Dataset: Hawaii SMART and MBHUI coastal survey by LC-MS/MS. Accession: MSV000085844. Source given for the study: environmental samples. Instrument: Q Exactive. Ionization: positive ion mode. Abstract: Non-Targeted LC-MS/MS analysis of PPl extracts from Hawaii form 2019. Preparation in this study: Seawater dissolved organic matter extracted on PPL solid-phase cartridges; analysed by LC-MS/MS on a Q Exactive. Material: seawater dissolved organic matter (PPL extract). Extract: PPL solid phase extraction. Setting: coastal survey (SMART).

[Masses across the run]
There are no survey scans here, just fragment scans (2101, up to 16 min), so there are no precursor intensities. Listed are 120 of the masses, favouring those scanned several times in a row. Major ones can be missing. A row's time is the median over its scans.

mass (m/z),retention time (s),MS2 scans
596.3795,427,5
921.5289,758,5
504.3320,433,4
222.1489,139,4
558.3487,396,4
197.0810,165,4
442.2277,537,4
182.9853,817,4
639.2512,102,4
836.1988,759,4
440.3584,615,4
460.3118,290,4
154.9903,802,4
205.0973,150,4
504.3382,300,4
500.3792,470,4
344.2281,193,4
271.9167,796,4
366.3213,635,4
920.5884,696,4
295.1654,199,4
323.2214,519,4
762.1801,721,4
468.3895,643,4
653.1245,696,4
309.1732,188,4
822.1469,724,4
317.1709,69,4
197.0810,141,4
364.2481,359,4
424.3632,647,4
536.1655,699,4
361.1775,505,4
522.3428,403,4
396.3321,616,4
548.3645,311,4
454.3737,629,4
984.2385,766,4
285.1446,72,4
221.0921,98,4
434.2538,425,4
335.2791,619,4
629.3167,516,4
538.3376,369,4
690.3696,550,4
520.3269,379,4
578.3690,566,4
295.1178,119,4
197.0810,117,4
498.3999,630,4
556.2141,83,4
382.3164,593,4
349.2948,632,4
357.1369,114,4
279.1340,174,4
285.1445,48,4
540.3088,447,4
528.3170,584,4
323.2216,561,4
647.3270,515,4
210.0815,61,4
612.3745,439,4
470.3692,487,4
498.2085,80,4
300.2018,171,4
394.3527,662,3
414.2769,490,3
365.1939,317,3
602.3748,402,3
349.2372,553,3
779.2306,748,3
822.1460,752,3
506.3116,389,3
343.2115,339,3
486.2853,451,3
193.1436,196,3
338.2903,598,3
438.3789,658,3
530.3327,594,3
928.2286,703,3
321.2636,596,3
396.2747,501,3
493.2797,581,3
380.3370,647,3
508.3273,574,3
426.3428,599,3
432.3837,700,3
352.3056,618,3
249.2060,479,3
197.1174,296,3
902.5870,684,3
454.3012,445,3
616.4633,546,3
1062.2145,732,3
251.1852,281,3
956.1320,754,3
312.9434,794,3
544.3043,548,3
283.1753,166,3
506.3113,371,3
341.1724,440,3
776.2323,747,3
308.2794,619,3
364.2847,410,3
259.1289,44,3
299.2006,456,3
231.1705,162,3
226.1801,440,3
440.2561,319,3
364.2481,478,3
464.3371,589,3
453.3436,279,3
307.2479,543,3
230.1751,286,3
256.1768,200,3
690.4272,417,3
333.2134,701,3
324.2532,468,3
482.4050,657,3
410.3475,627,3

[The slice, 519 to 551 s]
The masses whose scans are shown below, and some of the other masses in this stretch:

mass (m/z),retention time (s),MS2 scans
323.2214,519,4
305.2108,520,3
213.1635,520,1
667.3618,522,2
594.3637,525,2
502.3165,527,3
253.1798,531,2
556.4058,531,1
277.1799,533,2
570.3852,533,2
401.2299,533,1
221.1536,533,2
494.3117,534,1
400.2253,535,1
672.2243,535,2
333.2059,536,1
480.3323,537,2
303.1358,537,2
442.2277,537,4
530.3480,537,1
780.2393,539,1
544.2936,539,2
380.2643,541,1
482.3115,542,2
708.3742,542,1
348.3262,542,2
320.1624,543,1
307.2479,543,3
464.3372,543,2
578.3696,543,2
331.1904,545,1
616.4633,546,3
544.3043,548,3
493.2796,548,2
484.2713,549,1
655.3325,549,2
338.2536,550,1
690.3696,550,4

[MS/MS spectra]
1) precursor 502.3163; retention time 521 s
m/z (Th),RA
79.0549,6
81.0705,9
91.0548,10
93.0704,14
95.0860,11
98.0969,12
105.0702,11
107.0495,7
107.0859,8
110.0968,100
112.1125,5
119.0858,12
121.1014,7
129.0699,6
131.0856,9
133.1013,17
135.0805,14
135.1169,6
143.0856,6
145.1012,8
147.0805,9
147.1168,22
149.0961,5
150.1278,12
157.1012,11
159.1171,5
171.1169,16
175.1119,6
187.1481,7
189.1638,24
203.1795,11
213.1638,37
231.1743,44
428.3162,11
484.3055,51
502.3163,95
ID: Ion formula C29H44NO6+; adduct and structure open.
Assigned peaks: 79.0549 = C6H7+; 81.0705 = C6H9+; 91.0548 = C7H7+; 93.0704 = C7H9+; 95.0860 = C7H11+; 98.0969 = C6H12N+; 105.0702 = C8H9+; 107.0495 = C7H7O+; 107.0859 = C8H11+; 110.0968 = C7H12N+; 112.1125 = C7H14N+; 119.0858 = C9H11+; 121.1014 = C9H13+; 129.0699 = C10H9+; 131.0856 = C10H11+; 133.1013 = C10H13+; 135.0805 = C9H11O+; 135.1169 = C10H15+; 143.0856 = C11H11+; 145.1012 = C11H13+; 147.0805 = C10H11O+; 147.1168 = C11H15+; 149.0961 = C10H13O+; 150.1278 = C10H16N+; 157.1012 = C12H13+; 159.1171 = C12H15+; 171.1169 = C13H15+; 175.1119 = C12H15O+; 187.1481 = C14H19+; 189.1638 = C14H21+; 203.1795 = C15H23+; 213.1638 = C16H21+; 231.1743 = C16H23O+; 428.3162 = C27H42NO3+ (loss of C2H2O3); 502.3163 = C29H44NO6+ (precursor)

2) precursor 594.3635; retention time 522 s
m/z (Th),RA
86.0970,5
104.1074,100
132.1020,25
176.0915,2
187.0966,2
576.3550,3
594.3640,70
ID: Precursor ion composition C32H52NO9+; no structure assigned.
Assigned peaks: 86.0970 = C5H12N+; 104.1074 = C5H14NO+; 132.1020 = C6H14NO2+; 594.3640 = C32H52NO9+ (precursor)

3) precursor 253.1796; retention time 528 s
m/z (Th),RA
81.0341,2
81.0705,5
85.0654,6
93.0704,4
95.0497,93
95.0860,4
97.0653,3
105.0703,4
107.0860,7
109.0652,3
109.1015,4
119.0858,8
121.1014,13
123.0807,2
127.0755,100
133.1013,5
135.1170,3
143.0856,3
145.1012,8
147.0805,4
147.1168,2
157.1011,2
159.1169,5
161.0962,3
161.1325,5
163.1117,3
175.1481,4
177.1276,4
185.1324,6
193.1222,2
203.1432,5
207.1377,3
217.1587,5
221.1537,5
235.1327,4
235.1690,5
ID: Ion formula C15H25O3+; adduct and structure open.
Assigned peaks: 81.0705 = C6H9+; 85.0654 = C5H9O+; 95.0497 = C6H7O+; 105.0703 = C8H9+; 107.0860 = C8H11+; 119.0858 = C9H11+; 121.1014 = C9H13+; 127.0755 = C7H11O2+; 133.1013 = C10H13+; 159.1169 = C12H15+; 161.1325 = C12H17+ (loss of C3H8O3); 185.1324 = C14H17+; 203.1432 = C14H19O+; 217.1587 = C15H21O+ (loss of 2 H2O); 221.1537 = C14H21O2+ (loss of CH4O); 235.1690 = C15H23O2+ (loss of H2O)

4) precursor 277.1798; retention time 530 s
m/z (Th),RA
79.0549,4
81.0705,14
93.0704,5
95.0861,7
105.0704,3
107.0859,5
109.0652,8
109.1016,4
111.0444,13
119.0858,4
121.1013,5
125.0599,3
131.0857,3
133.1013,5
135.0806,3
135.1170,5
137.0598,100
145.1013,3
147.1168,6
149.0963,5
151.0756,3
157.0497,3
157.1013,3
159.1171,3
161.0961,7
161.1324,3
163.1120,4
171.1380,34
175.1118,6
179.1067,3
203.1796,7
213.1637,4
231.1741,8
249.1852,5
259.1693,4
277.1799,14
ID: Ion formula C17H25O3+; adduct and structure open.
Assigned peaks: 81.0705 = C6H9+; 93.0704 = C7H9+; 95.0861 = C7H11+; 107.0859 = C8H11+; 109.0652 = C7H9O+; 111.0444 = C6H7O2+; 119.0858 = C9H11+; 121.1013 = C9H13+; 133.1013 = C10H13+; 135.1170 = C10H15+; 137.0598 = C8H9O2+; 147.1168 = C11H15+; 149.0963 = C10H13O+; 161.0961 = C11H13O+; 171.1380 = C10H19O2+; 175.1118 = C12H15O+; 203.1796 = C15H23+ (loss of C2H2O3); 231.1741 = C16H23O+ (loss of CH2O2); 249.1852 = C16H25O2+ (loss of CO); 259.1693 = C17H23O2+ (loss of H2O); 277.1799 = C17H25O3+ (precursor)

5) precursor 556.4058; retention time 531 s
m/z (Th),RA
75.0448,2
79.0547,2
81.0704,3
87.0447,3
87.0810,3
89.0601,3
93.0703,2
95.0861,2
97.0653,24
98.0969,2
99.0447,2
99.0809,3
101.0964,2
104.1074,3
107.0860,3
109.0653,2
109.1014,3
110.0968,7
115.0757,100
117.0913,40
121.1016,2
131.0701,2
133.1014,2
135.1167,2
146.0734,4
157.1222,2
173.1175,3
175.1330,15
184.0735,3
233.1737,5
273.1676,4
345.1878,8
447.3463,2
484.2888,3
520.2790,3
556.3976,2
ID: Ion C27H58NO10+, likely [M+NH4]+ of C27H54O10; structure open.
Assigned peaks: 97.0653 = C6H9O+; 115.0757 = C6H11O2+; 117.0913 = C6H13O2+; 175.1330 = C9H19O3+

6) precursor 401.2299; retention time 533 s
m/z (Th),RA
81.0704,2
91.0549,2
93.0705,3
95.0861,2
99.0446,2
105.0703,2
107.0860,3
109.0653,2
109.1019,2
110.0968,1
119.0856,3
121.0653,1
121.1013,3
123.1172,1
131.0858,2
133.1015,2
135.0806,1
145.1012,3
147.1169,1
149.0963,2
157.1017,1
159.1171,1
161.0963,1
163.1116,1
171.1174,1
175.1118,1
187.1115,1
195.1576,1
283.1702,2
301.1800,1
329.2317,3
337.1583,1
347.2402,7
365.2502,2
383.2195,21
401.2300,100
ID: Ion C22H34NaO5+, likely [M+Na]+ of C22H34O5; structure open.
Assigned peaks: 81.0704 = C6H9+; 91.0549 = C7H7+; 93.0705 = C7H9+; 95.0861 = C7H11+; 99.0446 = C5H7O2+; 105.0703 = C8H9+; 107.0860 = C8H11+; 109.0653 = C7H9O+; 109.1019 = C8H13+; 119.0856 = C9H11+; 121.0653 = C8H9O+; 121.1013 = C9H13+; 123.1172 = C9H15+; 131.0858 = C10H11+; 133.1015 = C10H13+; 135.0806 = C9H11O+; 145.1012 = C11H13+; 147.1169 = C11H15+; 149.0963 = C10H13O+; 157.1017 = C12H13+; 159.1171 = C12H15+; 161.0963 = C11H13O+; 163.1116 = C11H15O+; 171.1174 = C13H15+; 175.1118 = C12H15O+; 187.1115 = C13H15O+; 283.1702 = C19H23O2+; 301.1800 = C19H25O3+; 383.2195 = C22H32NaO4+ (loss of H2O); 401.2300 = C22H34NaO5+ (precursor)

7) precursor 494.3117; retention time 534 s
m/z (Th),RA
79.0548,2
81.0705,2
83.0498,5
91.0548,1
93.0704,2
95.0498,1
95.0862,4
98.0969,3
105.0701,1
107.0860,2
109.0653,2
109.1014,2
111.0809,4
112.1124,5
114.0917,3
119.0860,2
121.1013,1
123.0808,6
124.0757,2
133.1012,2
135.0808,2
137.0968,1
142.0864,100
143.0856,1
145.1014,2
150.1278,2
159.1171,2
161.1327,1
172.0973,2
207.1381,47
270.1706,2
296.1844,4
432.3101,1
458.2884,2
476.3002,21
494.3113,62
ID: Ion formula C27H44NO7+; adduct and structure open.
Assigned peaks: 83.0498 = C5H7O+; 112.1124 = C7H14N+; 123.0808 = C8H11O+; 142.0864 = C7H12NO2+; 207.1381 = C13H19O2+; 494.3113 = C27H44NO7+ (precursor)

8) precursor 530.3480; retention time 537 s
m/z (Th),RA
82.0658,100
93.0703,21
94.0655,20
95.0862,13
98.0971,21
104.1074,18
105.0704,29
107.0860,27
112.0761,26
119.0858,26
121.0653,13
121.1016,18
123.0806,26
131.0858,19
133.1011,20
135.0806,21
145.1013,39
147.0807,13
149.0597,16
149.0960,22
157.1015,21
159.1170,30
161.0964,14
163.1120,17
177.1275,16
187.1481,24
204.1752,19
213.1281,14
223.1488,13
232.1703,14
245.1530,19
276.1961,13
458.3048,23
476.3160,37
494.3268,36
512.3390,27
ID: Ion formula C31H48NO6+; adduct and structure open.
Assigned peaks: 82.0658 = C5H8N+; 93.0703 = C7H9+; 94.0655 = C6H8N+; 95.0862 = C7H11+; 98.0971 = C6H12N+; 104.1074 = C5H14NO+; 105.0704 = C8H9+; 107.0860 = C8H11+; 112.0761 = C6H10NO+; 119.0858 = C9H11+; 121.0653 = C8H9O+; 121.1016 = C9H13+; 123.0806 = C8H11O+; 131.0858 = C10H11+; 133.1011 = C10H13+; 135.0806 = C9H11O+; 145.1013 = C11H13+; 147.0807 = C10H11O+; 149.0597 = C9H9O2+; 149.0960 = C10H13O+; 157.1015 = C12H13+; 159.1170 = C12H15+; 161.0964 = C11H13O+; 163.1120 = C11H15O+; 177.1275 = C12H17O+; 187.1481 = C14H19+; 204.1752 = C14H22N+; 213.1281 = C15H17O+; 223.1488 = C17H19+; 232.1703 = C15H22NO+; 276.1961 = C17H26NO2+; 458.3048 = C28H42O5+•; 476.3160 = C31H42NO3+ (loss of 3 H2O); 494.3268 = C31H44NO4+ (loss of 2 H2O); 512.3390 = C31H46NO5+ (loss of H2O)

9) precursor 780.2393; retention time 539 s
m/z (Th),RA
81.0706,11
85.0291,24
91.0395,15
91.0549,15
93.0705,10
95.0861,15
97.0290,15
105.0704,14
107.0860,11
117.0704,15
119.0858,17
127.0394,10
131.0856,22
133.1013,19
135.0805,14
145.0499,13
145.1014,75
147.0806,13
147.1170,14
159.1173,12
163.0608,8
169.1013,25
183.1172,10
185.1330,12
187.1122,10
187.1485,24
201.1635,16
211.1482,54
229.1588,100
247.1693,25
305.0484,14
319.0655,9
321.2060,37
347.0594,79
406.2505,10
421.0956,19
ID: Fragments with one fitting formula: 169.1013 C13H13+, 163.0608 C6H11O5+, 159.1173 C12H15+, 147.1170 C11H15+, 145.1014 C11H13+, 145.0499 C6H9O4+, 135.0805 C9H11O+, 133.1013 C10H13+, 131.0856 C10H11+, 127.0394 C6H7O3+, 119.0858 C9H11+, 117.0704 C9H9+, 107.0860 C8H11+, 105.0704 C8H9+, 97.0290 C5H5O2+, 95.0861 C7H11+, 93.0705 C7H9+, 91.0549 C7H7+, 91.0395 C3H7O3+, 85.0291 C4H5O2+. No formula scored well. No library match.

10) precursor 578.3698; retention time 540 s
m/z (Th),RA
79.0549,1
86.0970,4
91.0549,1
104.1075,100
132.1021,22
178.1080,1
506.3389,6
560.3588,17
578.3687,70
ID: Best ion formula, uncertain: C32H52NO8+.
Assigned peaks: 86.0970 = C5H12N+; 104.1075 = C5H14NO+; 132.1021 = C6H14NO2+; 560.3588 = C32H50NO7+ (loss of H2O); 578.3687 = C32H52NO8+ (precursor)

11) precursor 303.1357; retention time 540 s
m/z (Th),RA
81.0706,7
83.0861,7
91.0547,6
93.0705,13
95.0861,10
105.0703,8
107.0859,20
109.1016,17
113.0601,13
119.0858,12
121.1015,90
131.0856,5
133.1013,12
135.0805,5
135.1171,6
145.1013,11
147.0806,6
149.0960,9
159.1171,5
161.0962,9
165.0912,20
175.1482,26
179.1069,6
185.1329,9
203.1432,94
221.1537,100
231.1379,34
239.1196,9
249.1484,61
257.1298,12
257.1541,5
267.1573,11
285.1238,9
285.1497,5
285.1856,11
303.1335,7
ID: Ion formula C15H24ClO4+; adduct and structure open. This ion alone may not settle the call.
Assigned peaks: 81.0706 = C6H9+; 83.0861 = C6H11+; 91.0547 = C7H7+; 93.0705 = C7H9+; 95.0861 = C7H11+; 105.0703 = C8H9+; 107.0859 = C8H11+; 109.1016 = C8H13+; 113.0601 = C6H9O2+; 119.0858 = C9H11+; 121.1015 = C9H13+; 131.0856 = C10H11+; 133.1013 = C10H13+; 135.0805 = C9H11O+; 135.1171 = C10H15+; 145.1013 = C11H13+; 147.0806 = C10H11O+; 149.0960 = C10H13O+; 159.1171 = C12H15+; 161.0962 = C11H13O+; 165.0912 = C10H13O2+; 175.1482 = C13H19+; 179.1069 = C11H15O2+; 185.1329 = C14H17+; 203.1432 = C14H19O+; 221.1537 = C14H21O2+ (loss of CH3ClO2); 231.1379 = C15H19O2+; 239.1196 = C14H20ClO+ (loss of CH2O2 + H2O); 249.1484 = C15H21O3+; 303.1335 = C15H24ClO4+ (precursor)

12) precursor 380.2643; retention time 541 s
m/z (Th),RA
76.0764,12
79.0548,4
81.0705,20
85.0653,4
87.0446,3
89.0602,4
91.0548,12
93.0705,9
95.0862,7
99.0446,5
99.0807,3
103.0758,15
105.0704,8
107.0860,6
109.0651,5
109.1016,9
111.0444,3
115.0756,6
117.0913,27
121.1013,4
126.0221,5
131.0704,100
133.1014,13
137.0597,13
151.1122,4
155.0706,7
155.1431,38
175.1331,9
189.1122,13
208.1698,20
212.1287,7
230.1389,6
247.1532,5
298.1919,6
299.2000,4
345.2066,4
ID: Ion C18H38NO7+, likely [M+NH4]+ of C18H34O7; structure open.
Assigned peaks: 79.0548 = C6H7+; 81.0705 = C6H9+; 91.0548 = C7H7+; 93.0705 = C7H9+; 95.0862 = C7H11+; 99.0446 = C5H7O2+; 103.0758 = C5H11O2+; 105.0704 = C8H9+; 107.0860 = C8H11+; 109.0651 = C7H9O+; 109.1016 = C8H13+; 115.0756 = C6H11O2+; 117.0913 = C6H13O2+; 131.0704 = C6H11O3+; 133.1014 = C10H13+; 137.0597 = C8H9O2+; 155.0706 = C8H11O3+; 155.1431 = C10H19O+; 175.1331 = C9H19O3+; 189.1122 = C9H17O4+; 208.1698 = C13H22NO+

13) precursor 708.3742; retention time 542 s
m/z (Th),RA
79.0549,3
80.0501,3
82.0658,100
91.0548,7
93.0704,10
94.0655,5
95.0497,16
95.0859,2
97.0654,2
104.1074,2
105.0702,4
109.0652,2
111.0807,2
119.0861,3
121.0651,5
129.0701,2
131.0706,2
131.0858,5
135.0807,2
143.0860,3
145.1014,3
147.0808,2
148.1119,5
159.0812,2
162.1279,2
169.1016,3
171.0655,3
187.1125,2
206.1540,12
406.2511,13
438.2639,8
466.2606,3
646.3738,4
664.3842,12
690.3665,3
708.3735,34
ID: Ranked ion formulas (unconfirmed): C40H54NO10+ 0.79. Top candidate: [M+H]+ of C40H53NO10. Under C40H54NO10+: peaks explained: 664.3842 C39H54NO8+, 646.3738 C39H52NO7+, 438.2639 C27H36NO4+, 206.1540 C13H20NO+, 148.1119 C10H14N+, 131.0858 C10H11+, 121.0651 C8H9O+, 105.0702 C8H9+, 95.0497 C6H7O+, 94.0655 C6H8N+, 93.0704 C7H9+, 91.0548 C7H7+, 82.0658 C5H8N+. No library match.

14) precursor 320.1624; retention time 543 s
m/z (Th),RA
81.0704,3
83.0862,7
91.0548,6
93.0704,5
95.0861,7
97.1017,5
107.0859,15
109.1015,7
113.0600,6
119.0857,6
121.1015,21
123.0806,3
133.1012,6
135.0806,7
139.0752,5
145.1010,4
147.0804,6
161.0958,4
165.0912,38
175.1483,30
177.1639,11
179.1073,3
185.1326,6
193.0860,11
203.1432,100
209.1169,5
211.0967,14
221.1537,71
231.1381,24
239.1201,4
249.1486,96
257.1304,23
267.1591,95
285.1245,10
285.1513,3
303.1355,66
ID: Ion formula C15H27ClNO4+; adduct and structure open.
Assigned peaks: 83.0862 = C6H11+; 91.0548 = C7H7+; 93.0704 = C7H9+; 95.0861 = C7H11+; 97.1017 = C7H13+; 107.0859 = C8H11+; 109.1015 = C8H13+; 113.0600 = C6H9O2+; 119.0857 = C9H11+; 121.1015 = C9H13+; 133.1012 = C10H13+; 135.0806 = C9H11O+; 139.0752 = C8H11O2+; 147.0804 = C10H11O+; 161.0958 = C11H13O+; 165.0912 = C10H13O2+; 175.1483 = C13H19+; 177.1639 = C13H21+; 185.1326 = C14H17+; 203.1432 = C14H19O+; 209.1169 = C12H17O3+; 221.1537 = C14H21O2+; 257.1304 = C14H22ClO2+ (loss of CH5NO2)

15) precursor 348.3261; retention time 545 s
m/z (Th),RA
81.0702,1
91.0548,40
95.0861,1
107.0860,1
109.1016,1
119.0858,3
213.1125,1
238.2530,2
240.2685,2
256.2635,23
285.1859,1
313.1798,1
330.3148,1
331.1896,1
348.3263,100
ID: Ion formula C23H42NO+; adduct and structure open. Likely class: Benzene and substituted derivatives.
Assigned peaks: 91.0548 = C7H7+; 119.0858 = C9H11+; 238.2530 = C16H32N+; 240.2685 = C16H34N+; 256.2635 = C16H34NO+ (loss of C7H8); 348.3263 = C23H42NO+ (precursor)

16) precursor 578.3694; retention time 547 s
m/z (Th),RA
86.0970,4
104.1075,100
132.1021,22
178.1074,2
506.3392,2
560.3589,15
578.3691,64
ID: Best ion formula, uncertain: C32H52NO8+.
Assigned peaks: 86.0970 = C5H12N+; 104.1075 = C5H14NO+; 132.1021 = C6H14NO2+; 560.3589 = C32H50NO7+ (loss of H2O); 578.3691 = C32H52NO8+ (precursor)

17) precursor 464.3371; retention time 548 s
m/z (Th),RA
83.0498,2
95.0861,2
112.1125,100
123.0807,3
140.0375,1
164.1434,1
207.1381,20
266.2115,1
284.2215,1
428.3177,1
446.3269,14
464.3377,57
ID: Best ion formula, uncertain: C27H46NO5+. Likely class: Steroids and steroid derivatives.
Assigned peaks: 112.1125 = C7H14N+; 207.1381 = C13H19O2+; 446.3269 = C27H44NO4+ (loss of H2O); 464.3377 = C27H46NO5+ (precursor)

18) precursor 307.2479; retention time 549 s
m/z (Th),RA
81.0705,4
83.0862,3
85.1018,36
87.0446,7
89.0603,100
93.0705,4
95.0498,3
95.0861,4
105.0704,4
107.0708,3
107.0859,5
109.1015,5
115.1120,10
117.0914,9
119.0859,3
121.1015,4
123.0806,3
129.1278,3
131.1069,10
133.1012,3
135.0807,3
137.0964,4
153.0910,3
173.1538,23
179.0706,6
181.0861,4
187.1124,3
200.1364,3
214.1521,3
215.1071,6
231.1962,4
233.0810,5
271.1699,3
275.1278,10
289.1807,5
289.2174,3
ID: Ion C16H35O5+, likely [M+H]+ of C16H34O5; structure open.
Ranked candidates for C16H34O5 [M+H]+: CCCCCCCCOCCOCCOCCOCCO: 13%; 1-[2-[2-[2-(2-ethoxyethoxy)ethoxy]ethoxy]ethoxy]hexane, CCCCCCOCCOCCOCCOCCOCC: 4%; none of these: 83%
Assigned peaks: 85.1018 = C6H13+; 87.0446 = C4H7O2+; 89.0603 = C4H9O2+; 95.0861 = C7H11+; 107.0859 = C8H11+; 109.1015 = C8H13+; 115.1120 = C7H15O+; 117.0914 = C6H13O2+; 131.1069 = C7H15O2+; 173.1538 = C10H21O2+

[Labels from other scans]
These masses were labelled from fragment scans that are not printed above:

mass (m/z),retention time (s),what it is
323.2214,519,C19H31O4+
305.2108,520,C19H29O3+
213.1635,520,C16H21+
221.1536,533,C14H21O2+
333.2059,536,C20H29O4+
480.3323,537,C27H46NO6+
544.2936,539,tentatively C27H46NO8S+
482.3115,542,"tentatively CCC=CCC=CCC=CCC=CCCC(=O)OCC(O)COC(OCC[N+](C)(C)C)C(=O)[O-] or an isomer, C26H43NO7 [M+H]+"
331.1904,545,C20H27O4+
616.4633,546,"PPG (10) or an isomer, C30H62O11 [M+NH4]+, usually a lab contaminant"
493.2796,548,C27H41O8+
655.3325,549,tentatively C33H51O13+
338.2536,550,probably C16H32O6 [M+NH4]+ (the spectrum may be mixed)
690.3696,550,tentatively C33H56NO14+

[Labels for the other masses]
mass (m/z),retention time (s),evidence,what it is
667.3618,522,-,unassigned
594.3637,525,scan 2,C32H52NO9+
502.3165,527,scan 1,C29H44NO6+
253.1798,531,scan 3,C15H25O3+
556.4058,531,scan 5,probably C27H54O10 [M+NH4]+
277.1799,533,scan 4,C17H25O3+
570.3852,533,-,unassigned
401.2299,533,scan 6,probably C22H34O5 [M+Na]+
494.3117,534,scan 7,C27H44NO7+
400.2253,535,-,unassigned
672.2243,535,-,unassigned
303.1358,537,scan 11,probably C15H24ClO4+
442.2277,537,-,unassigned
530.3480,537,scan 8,C31H48NO6+
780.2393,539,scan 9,unassigned
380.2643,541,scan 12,probably C18H34O7 [M+NH4]+
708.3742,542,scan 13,unassigned
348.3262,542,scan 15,C23H42NO+
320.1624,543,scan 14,C15H27ClNO4+
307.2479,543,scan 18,probably C16H34O5 [M+H]+
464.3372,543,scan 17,tentatively C27H46NO5+
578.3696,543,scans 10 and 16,tentatively C32H52NO8+
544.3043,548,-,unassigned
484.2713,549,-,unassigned